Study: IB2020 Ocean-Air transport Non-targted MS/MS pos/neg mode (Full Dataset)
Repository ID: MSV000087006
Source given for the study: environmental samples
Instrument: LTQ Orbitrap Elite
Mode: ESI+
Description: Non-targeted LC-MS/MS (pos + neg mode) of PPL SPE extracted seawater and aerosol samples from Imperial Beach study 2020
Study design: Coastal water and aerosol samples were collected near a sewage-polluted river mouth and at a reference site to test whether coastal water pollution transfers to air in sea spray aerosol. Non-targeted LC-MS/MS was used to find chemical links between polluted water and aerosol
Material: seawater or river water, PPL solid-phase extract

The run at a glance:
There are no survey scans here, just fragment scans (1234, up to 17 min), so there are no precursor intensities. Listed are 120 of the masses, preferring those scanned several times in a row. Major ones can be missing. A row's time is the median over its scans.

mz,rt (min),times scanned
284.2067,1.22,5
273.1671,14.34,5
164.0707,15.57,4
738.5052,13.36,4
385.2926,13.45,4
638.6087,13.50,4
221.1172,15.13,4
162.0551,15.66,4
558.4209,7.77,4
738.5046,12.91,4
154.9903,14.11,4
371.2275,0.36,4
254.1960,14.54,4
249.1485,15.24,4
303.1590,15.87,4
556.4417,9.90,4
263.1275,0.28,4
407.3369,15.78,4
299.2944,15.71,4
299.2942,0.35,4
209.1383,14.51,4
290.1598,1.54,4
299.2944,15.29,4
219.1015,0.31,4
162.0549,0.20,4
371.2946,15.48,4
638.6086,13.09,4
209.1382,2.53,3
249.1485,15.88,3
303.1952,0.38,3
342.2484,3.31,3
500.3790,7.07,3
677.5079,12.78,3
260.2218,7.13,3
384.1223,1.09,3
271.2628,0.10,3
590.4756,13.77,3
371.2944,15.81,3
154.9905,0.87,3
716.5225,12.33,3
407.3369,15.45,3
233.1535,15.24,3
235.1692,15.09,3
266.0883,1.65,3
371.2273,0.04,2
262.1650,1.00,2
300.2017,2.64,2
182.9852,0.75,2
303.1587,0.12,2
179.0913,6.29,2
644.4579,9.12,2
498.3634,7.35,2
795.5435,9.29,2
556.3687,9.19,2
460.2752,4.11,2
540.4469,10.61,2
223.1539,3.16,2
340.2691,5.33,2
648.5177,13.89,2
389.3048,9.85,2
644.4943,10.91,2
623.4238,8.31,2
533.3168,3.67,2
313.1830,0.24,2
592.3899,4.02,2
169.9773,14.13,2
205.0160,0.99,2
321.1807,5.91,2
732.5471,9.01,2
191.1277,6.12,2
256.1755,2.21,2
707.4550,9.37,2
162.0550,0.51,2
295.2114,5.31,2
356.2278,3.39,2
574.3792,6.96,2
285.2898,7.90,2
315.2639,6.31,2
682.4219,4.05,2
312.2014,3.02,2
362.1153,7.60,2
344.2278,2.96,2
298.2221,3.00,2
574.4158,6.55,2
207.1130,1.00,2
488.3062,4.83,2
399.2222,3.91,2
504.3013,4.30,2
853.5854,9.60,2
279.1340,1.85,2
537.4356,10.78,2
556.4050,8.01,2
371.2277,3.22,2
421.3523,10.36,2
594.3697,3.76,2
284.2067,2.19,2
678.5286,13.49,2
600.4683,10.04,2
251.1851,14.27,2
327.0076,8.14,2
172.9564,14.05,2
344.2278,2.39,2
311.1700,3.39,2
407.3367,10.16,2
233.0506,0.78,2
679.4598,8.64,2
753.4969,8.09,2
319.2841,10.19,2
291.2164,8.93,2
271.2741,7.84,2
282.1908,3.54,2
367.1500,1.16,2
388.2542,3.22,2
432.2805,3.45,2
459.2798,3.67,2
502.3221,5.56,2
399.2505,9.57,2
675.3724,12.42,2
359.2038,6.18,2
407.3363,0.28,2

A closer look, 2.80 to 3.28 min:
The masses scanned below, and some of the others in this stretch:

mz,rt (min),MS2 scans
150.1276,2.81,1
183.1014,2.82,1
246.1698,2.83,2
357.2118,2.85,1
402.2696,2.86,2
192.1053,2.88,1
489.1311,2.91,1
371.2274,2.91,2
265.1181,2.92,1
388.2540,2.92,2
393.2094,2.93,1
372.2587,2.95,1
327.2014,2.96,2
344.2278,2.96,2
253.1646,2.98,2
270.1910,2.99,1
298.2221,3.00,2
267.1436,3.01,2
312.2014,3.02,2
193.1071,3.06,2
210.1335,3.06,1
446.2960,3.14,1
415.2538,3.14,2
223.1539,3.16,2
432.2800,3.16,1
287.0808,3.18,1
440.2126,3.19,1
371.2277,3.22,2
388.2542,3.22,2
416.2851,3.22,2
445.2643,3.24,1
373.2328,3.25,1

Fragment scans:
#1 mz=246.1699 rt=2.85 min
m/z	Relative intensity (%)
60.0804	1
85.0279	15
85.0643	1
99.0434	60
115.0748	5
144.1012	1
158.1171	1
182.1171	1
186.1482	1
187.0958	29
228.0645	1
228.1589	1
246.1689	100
Ion formula C12H24NO4+; adduct and structure open. Likely class: Fatty Acyls.
Peak assignments: m/z 246.1689 C12H24NO4+ (precursor) | m/z 187.0958 C9H15O4+ (C3H9N lost) | m/z 115.0748 C6H11O2+ | m/z 99.0434 C5H7O2+ | m/z 85.0279 C4H5O2+

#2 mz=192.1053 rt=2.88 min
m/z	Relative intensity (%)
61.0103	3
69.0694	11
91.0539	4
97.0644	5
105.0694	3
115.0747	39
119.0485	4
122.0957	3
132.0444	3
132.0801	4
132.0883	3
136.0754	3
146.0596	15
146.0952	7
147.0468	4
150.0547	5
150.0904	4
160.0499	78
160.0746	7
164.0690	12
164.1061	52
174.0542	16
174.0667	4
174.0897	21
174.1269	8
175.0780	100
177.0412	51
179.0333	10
Mass differences fit NH3 to 175.0780. By mass alone: 115.0747 C6H11O2+, 69.0694 C5H9+.

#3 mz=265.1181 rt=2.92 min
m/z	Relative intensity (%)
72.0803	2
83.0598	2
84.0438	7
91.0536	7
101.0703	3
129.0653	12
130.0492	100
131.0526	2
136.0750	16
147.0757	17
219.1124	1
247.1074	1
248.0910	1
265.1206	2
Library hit: Phenylacetylglutamine; C13H16N2O4; [M+H]+; N=C(O)CCC(N=C(O)Cc1ccccc1)C(=O)O.
Peak assignments: m/z 248.0910 C13H14NO4+ (NH3 lost) | m/z 247.1074 C13H15N2O3+ (H2O lost) | m/z 219.1124 C12H15N2O2+ (CH2O2 lost) | m/z 147.0757 C5H11N2O3+ | m/z 136.0750 C8H10NO+ from *N=C(O)Cc1ccccc1 | m/z 130.0492 C5H8NO3+ from *C(CCC(=N)O)C(=O)O | m/z 129.0653 C5H9N2O2+ | m/z 101.0703 C4H9N2O+ | m/z 91.0536 C7H7+ benzyl/tropylium | m/z 84.0438 C4H6NO+ | m/z 83.0598 C4H7N2+

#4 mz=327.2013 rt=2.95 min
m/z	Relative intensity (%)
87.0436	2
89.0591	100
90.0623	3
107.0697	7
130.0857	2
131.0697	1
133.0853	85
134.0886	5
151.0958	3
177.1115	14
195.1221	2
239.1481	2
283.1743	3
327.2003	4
Ion formula C14H31O8+; adduct and structure open.
Peak assignments: m/z 327.2003 C14H31O8+ (precursor) | m/z 177.1115 C8H17O4+ | m/z 107.0697 C4H11O3+ | m/z 89.0591 C4H9O2+

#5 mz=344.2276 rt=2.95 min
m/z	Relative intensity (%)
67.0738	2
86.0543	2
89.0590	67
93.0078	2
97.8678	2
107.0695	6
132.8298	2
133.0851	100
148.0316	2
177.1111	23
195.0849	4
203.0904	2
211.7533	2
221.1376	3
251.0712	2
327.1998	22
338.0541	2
C14H30O8, seen as [M+NH4]+; assigned to heptaethylene glycol, OCCOCCOCCOCCOCCOCCOCCO.
Peak assignments: m/z 327.1998 C14H31O8+ (NH3 lost) | m/z 177.1111 C8H17O4+ from *CCOCCOCCOCCO | m/z 107.0695 C4H11O3+ from *OCCOCCO | m/z 89.0590 C4H9O2+ from *CCOCCO
Chance of each structure for C14H30O8 [M+NH4]+: heptaethylene glycol, OCCOCCOCCOCCOCCOCCOCCO 0.94 | not listed 0.06

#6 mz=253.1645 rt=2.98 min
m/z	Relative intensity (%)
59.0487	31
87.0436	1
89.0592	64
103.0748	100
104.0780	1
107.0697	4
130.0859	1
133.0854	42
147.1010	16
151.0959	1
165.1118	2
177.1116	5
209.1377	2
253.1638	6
Ion formula C11H25O6+; adduct and structure open.
Peak assignments: m/z 253.1638 C11H25O6+ (precursor) | m/z 177.1116 C8H17O4+ (C3H8O2 lost) | m/z 147.1010 C7H15O3+ | m/z 107.0697 C4H11O3+ | m/z 103.0748 C5H11O2+ | m/z 89.0592 C4H9O2+ | m/z 59.0487 C3H7O+

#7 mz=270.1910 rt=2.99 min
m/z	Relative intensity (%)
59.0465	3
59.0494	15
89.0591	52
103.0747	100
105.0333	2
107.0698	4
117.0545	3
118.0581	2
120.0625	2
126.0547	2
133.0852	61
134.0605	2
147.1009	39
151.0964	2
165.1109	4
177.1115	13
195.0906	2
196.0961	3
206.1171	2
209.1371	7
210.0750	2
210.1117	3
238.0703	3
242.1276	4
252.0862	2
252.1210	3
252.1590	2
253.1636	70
C11H24O6, seen as [M+NH4]+; assigned to 2,5,8,11,14-Pentaoxahexadecan-16-ol, COCCOCCOCCOCCOCCO.
Peak assignments: m/z 253.1636 C11H25O6+ (NH3 lost) | m/z 209.1371 C9H21O5+ (C2H7NO lost) | m/z 177.1115 C8H17O4+ | m/z 147.1009 C7H15O3+ from *CCOCCOCCOC | m/z 103.0747 C5H11O2+ from *CCOCCOC | m/z 89.0591 C4H9O2+ | m/z 59.0494 C3H7O+
Chance of each structure for C11H24O6 [M+NH4]+: 2,5,8,11,14-Pentaoxahexadecan-16-ol, COCCOCCOCCOCCOCCO 0.94 | not listed 0.06

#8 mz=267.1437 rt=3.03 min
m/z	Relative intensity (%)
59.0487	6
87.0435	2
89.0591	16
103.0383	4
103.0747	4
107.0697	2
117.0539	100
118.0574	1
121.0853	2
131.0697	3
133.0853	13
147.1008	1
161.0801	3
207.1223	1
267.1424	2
Ion formula C11H23O7+; adduct and structure open.
Peak assignments: m/z 267.1424 C11H23O7+ (precursor) | m/z 117.0539 C5H9O3+ | m/z 103.0747 C5H11O2+ | m/z 89.0591 C4H9O2+ | m/z 59.0487 C3H7O+

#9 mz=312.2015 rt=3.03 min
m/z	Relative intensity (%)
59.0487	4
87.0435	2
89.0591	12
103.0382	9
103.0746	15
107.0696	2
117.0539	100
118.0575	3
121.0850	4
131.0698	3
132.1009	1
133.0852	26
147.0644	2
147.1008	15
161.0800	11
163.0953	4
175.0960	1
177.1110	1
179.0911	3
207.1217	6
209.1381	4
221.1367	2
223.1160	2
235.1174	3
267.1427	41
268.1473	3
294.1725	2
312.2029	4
Likely formula C13H26O7 ([M+NH4]+, ion C13H30NO7+).
Peak assignments: m/z 312.2029 C13H30NO7+ (precursor) | m/z 267.1427 C11H23O7+ (C2H7N lost) | m/z 207.1217 C9H19O5+ | m/z 161.0800 C7H13O4+ | m/z 147.1008 C7H15O3+ | m/z 117.0539 C5H9O3+ | m/z 103.0746 C5H11O2+ | m/z 103.0382 C4H7O3+ | m/z 89.0591 C4H9O2+ | m/z 59.0487 C3H7O+
Chance of each structure for C13H26O7 [M+NH4]+: CCOCCOCCOCCOCCOCC(=O)OC 0.08 | CCOC(=O)CCOCCOCCOCCOCCO 0.07 | not listed 0.85

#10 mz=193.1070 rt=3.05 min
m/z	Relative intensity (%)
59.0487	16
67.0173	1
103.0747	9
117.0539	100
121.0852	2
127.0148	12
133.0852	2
Likely formula C8H16O5 ([M+H]+, ion C8H17O5+).
Peak assignments: m/z 117.0539 C5H9O3+ (C3H8O2 lost) | m/z 103.0747 C5H11O2+ (C3H6O3 lost) | m/z 59.0487 C3H7O+
Chance of each structure for C8H16O5 [M+H]+: 2-(2-methoxyethoxy)ethyl 2-methoxyacetate, COCCOCCOC(=O)COC 0.08 | 2-(2-methoxyethoxy)ethyl 2-hydroxypropanoate, COCCOCCOC(=O)C(C)O 0.04 | not listed 0.88

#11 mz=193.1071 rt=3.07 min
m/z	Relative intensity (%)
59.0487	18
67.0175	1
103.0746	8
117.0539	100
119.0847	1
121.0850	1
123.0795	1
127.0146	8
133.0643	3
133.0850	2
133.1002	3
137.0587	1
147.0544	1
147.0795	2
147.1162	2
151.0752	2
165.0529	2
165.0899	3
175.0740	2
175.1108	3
Likely formula C8H16O5 ([M+H]+, ion C8H17O5+).
Peak assignments: m/z 117.0539 C5H9O3+ (C3H8O2 lost) | m/z 103.0746 C5H11O2+ (C3H6O3 lost) | m/z 59.0487 C3H7O+
Chance of each structure for C8H16O5 [M+H]+: 2-(2-methoxyethoxy)ethyl 2-methoxyacetate, COCCOCCOC(=O)COC 0.08 | 2-(2-methoxyethoxy)ethyl 2-hydroxypropanoate, COCCOCCOC(=O)C(C)O 0.04 | not listed 0.88

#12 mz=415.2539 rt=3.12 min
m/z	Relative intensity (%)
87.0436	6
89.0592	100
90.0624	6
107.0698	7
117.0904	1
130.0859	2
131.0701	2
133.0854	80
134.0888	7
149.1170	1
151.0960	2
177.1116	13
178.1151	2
Formula C18H38O10, ion [M+H]+. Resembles Nonaethylene glycol (OCCOCCOCCOCCOCCOCCOCCOCCOCCO) but not peak for peak; possibly an isomer.
Peak assignments: m/z 177.1116 C8H17O4+ | m/z 131.0701 C6H11O3+ | m/z 107.0698 C4H11O3+ | m/z 89.0592 C4H9O2+ | m/z 87.0436 C4H7O2+

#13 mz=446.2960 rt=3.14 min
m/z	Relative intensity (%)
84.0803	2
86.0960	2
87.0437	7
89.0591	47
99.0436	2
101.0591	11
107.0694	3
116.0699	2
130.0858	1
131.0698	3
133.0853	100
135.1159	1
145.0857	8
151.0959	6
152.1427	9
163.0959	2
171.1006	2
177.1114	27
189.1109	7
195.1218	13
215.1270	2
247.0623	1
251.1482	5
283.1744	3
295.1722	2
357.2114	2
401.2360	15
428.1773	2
Likely formula C19H40O10 ([M+NH4]+, ion C19H44NO10+).
Peak assignments: m/z 401.2360 C17H37O10+ (C2H7N lost) | m/z 195.1218 C8H19O5+ | m/z 189.1109 C9H17O4+ | m/z 177.1114 C8H17O4+ | m/z 152.1427 C10H18N+ | m/z 151.0959 C6H15O4+ | m/z 145.0857 C7H13O3+ | m/z 101.0591 C5H9O2+ | m/z 89.0591 C4H9O2+ | m/z 87.0437 C4H7O2+

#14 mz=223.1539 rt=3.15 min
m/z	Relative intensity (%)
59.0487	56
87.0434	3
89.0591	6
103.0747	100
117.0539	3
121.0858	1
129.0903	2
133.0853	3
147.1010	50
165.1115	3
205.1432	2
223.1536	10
Likely formula C10H22O5 ([M+H]+, ion C10H23O5+).
Peak assignments: m/z 223.1536 C10H23O5+ (precursor) | m/z 147.1010 C7H15O3+ (C3H8O2 lost) | m/z 103.0747 C5H11O2+ | m/z 89.0591 C4H9O2+ | m/z 59.0487 C3H7O+
Chance of each structure for C10H22O5 [M+H]+: Tetraglyme, COCCOCCOCCOCCOC 0.19 | 1-[2-[2-(2-methoxyethoxy)ethoxy]ethoxy]propan-2-ol, COCCOCCOCCOCC(C)O 0.08 | not listed 0.73

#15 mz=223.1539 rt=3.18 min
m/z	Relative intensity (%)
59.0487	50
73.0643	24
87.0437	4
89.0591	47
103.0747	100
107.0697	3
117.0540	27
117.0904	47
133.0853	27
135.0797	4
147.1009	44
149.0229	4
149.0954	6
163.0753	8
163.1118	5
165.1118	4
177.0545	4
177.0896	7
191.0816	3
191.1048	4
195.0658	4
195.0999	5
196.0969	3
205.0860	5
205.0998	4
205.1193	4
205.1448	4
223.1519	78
Likely formula C10H22O5 ([M+H]+, ion C10H23O5+).
Peak assignments: m/z 223.1519 C10H23O5+ (precursor) | m/z 147.1009 C7H15O3+ (C3H8O2 lost) | m/z 135.0797 C9H11O+ | m/z 117.0904 C6H13O2+ | m/z 117.0540 C5H9O3+ | m/z 103.0747 C5H11O2+ | m/z 89.0591 C4H9O2+ | m/z 73.0643 C4H9O+ | m/z 59.0487 C3H7O+
Chance of each structure for C10H22O5 [M+H]+: Tetraglyme, COCCOCCOCCOCCOC 0.17 | not listed 0.83

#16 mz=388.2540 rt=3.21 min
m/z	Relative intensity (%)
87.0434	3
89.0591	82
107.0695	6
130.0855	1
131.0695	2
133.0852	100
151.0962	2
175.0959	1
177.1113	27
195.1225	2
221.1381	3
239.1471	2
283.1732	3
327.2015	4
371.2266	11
C16H34O9, seen as [M+NH4]+; assigned to Octaethylene glycol, OCCOCCOCCOCCOCCOCCOCCOCCO. Likely class: Organooxygen compounds.
Peak assignments: m/z 371.2266 C16H35O9+ (NH3 lost) | m/z 177.1113 C8H17O4+ from *CCOCCOCCOCCO | m/z 107.0695 C4H11O3+ from *OCCOCCO | m/z 89.0591 C4H9O2+ from *CCOCCO
Chance of each structure for C16H34O9 [M+NH4]+: Octaethylene glycol, OCCOCCOCCOCCOCCOCCOCCOCCO 0.90 | not listed 0.10

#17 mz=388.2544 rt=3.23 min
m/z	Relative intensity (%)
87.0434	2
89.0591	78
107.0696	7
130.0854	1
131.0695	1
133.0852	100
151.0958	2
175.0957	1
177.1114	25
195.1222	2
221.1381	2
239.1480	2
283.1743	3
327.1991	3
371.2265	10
C16H34O9, seen as [M+NH4]+; assigned to Octaethylene glycol, OCCOCCOCCOCCOCCOCCOCCOCCO.
Peak assignments: m/z 371.2265 C16H35O9+ (NH3 lost) | m/z 177.1114 C8H17O4+ from *CCOCCOCCOCCO | m/z 107.0696 C4H11O3+ from *OCCOCCO | m/z 89.0591 C4H9O2+ from *CCOCCO
Chance of each structure for C16H34O9 [M+NH4]+: Octaethylene glycol, OCCOCCOCCOCCOCCOCCOCCOCCO 0.90 | not listed 0.10

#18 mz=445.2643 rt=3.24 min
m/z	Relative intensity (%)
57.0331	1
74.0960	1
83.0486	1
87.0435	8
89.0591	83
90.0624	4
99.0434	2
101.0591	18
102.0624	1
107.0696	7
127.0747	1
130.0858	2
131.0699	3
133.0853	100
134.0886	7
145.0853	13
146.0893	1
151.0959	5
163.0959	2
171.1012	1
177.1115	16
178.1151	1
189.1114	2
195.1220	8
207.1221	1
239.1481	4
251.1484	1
Likely formula C19H40O11 ([M+H]+, ion C19H41O11+). Likely class: Glycerolipids.
Peak assignments: m/z 239.1481 C10H23O6+ | m/z 195.1220 C8H19O5+ | m/z 177.1115 C8H17O4+ | m/z 151.0959 C6H15O4+ | m/z 145.0853 C7H13O3+ | m/z 107.0696 C4H11O3+ | m/z 101.0591 C5H9O2+ | m/z 89.0591 C4H9O2+ | m/z 87.0435 C4H7O2+

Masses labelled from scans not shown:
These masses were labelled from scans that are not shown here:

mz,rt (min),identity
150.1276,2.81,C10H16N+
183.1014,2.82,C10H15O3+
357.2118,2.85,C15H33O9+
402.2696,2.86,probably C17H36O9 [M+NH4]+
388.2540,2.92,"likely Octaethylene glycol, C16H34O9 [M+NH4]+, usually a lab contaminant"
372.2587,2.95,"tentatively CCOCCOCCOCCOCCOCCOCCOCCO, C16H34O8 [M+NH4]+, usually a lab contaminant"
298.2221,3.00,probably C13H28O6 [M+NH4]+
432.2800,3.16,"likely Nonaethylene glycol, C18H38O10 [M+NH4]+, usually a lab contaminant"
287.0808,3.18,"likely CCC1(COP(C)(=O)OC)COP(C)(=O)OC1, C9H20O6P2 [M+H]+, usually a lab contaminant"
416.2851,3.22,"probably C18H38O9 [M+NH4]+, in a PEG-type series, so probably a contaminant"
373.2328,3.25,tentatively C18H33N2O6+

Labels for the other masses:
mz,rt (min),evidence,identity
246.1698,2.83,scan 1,C12H24NO4+
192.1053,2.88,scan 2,unassigned
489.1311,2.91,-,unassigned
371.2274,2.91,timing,"probably [M+H]+ of the molecule that gives 388.2540 (likely Octaethylene glycol), usually a lab contaminant"
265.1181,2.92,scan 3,"putatively Phenylacetylglutamine, C13H16N2O4 [M+H]+"
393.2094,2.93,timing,"probably [M+Na]+ of the molecule that gives 388.2540 (likely Octaethylene glycol), usually a lab contaminant"
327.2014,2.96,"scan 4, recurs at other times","C14H31O8+ (perhaps background, or a peak's tail)"
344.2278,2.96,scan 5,"heptaethylene glycol, C14H30O8 [M+NH4]+, usually a lab contaminant"
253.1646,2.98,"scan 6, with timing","probably [M+H]+ of the molecule that gives 270.1910 (2,5,8,11,14-Pentaoxahexadecan-16-ol), usually a lab contaminant"
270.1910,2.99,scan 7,"2,5,8,11,14-Pentaoxahexadecan-16-ol, C11H24O6 [M+NH4]+, usually a lab contaminant"
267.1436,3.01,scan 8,"C11H23O7+, in a PEG-type series, so probably a contaminant"
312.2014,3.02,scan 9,probably C13H26O7 [M+NH4]+
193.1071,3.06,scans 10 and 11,probably C8H16O5 [M+H]+
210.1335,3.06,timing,probably [M+NH4]+ of the molecule that gives 193.1071 (C8H16O5)
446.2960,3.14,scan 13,probably C19H40O10 [M+NH4]+
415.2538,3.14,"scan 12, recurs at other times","tentatively Nonaethylene glycol or an isomer, C18H38O10 [M+H]+, usually a lab contaminant (perhaps background, or a peak's tail)"
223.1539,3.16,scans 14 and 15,probably C10H22O5 [M+H]+
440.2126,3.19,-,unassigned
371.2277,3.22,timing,"probably [M+H]+ of the molecule that gives 388.2542 (Octaethylene glycol), usually a lab contaminant"
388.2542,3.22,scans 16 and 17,"Octaethylene glycol, C16H34O9 [M+NH4]+, usually a lab contaminant"
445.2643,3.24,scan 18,"probably C19H40O11 [M+H]+, in a PEG-type series, so probably a contaminant"

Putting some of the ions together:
- At 2.92 min, 3 masses probably come from one molecule, likely Octaethylene glycol (C16H34O9), usually a lab contaminant: 388.2540 [M+NH4]+, 371.2274 [M+H]+ and 393.2094 [M+Na]+.
- At 2.99 min, 2 masses probably come from one molecule, 2,5,8,11,14-Pentaoxahexadecan-16-ol (C11H24O6), usually a lab contaminant: 270.1910 [M+NH4]+ and 253.1646 [M+H]+.
- At 3.06 min, 2 masses probably come from one molecule, C8H16O5: 193.1071 [M+H]+ and 210.1335 [M+NH4]+.
- At 3.22 min, 2 masses probably come from one molecule, Octaethylene glycol (C16H34O9), usually a lab contaminant: 388.2542 [M+NH4]+ and 371.2277 [M+H]+.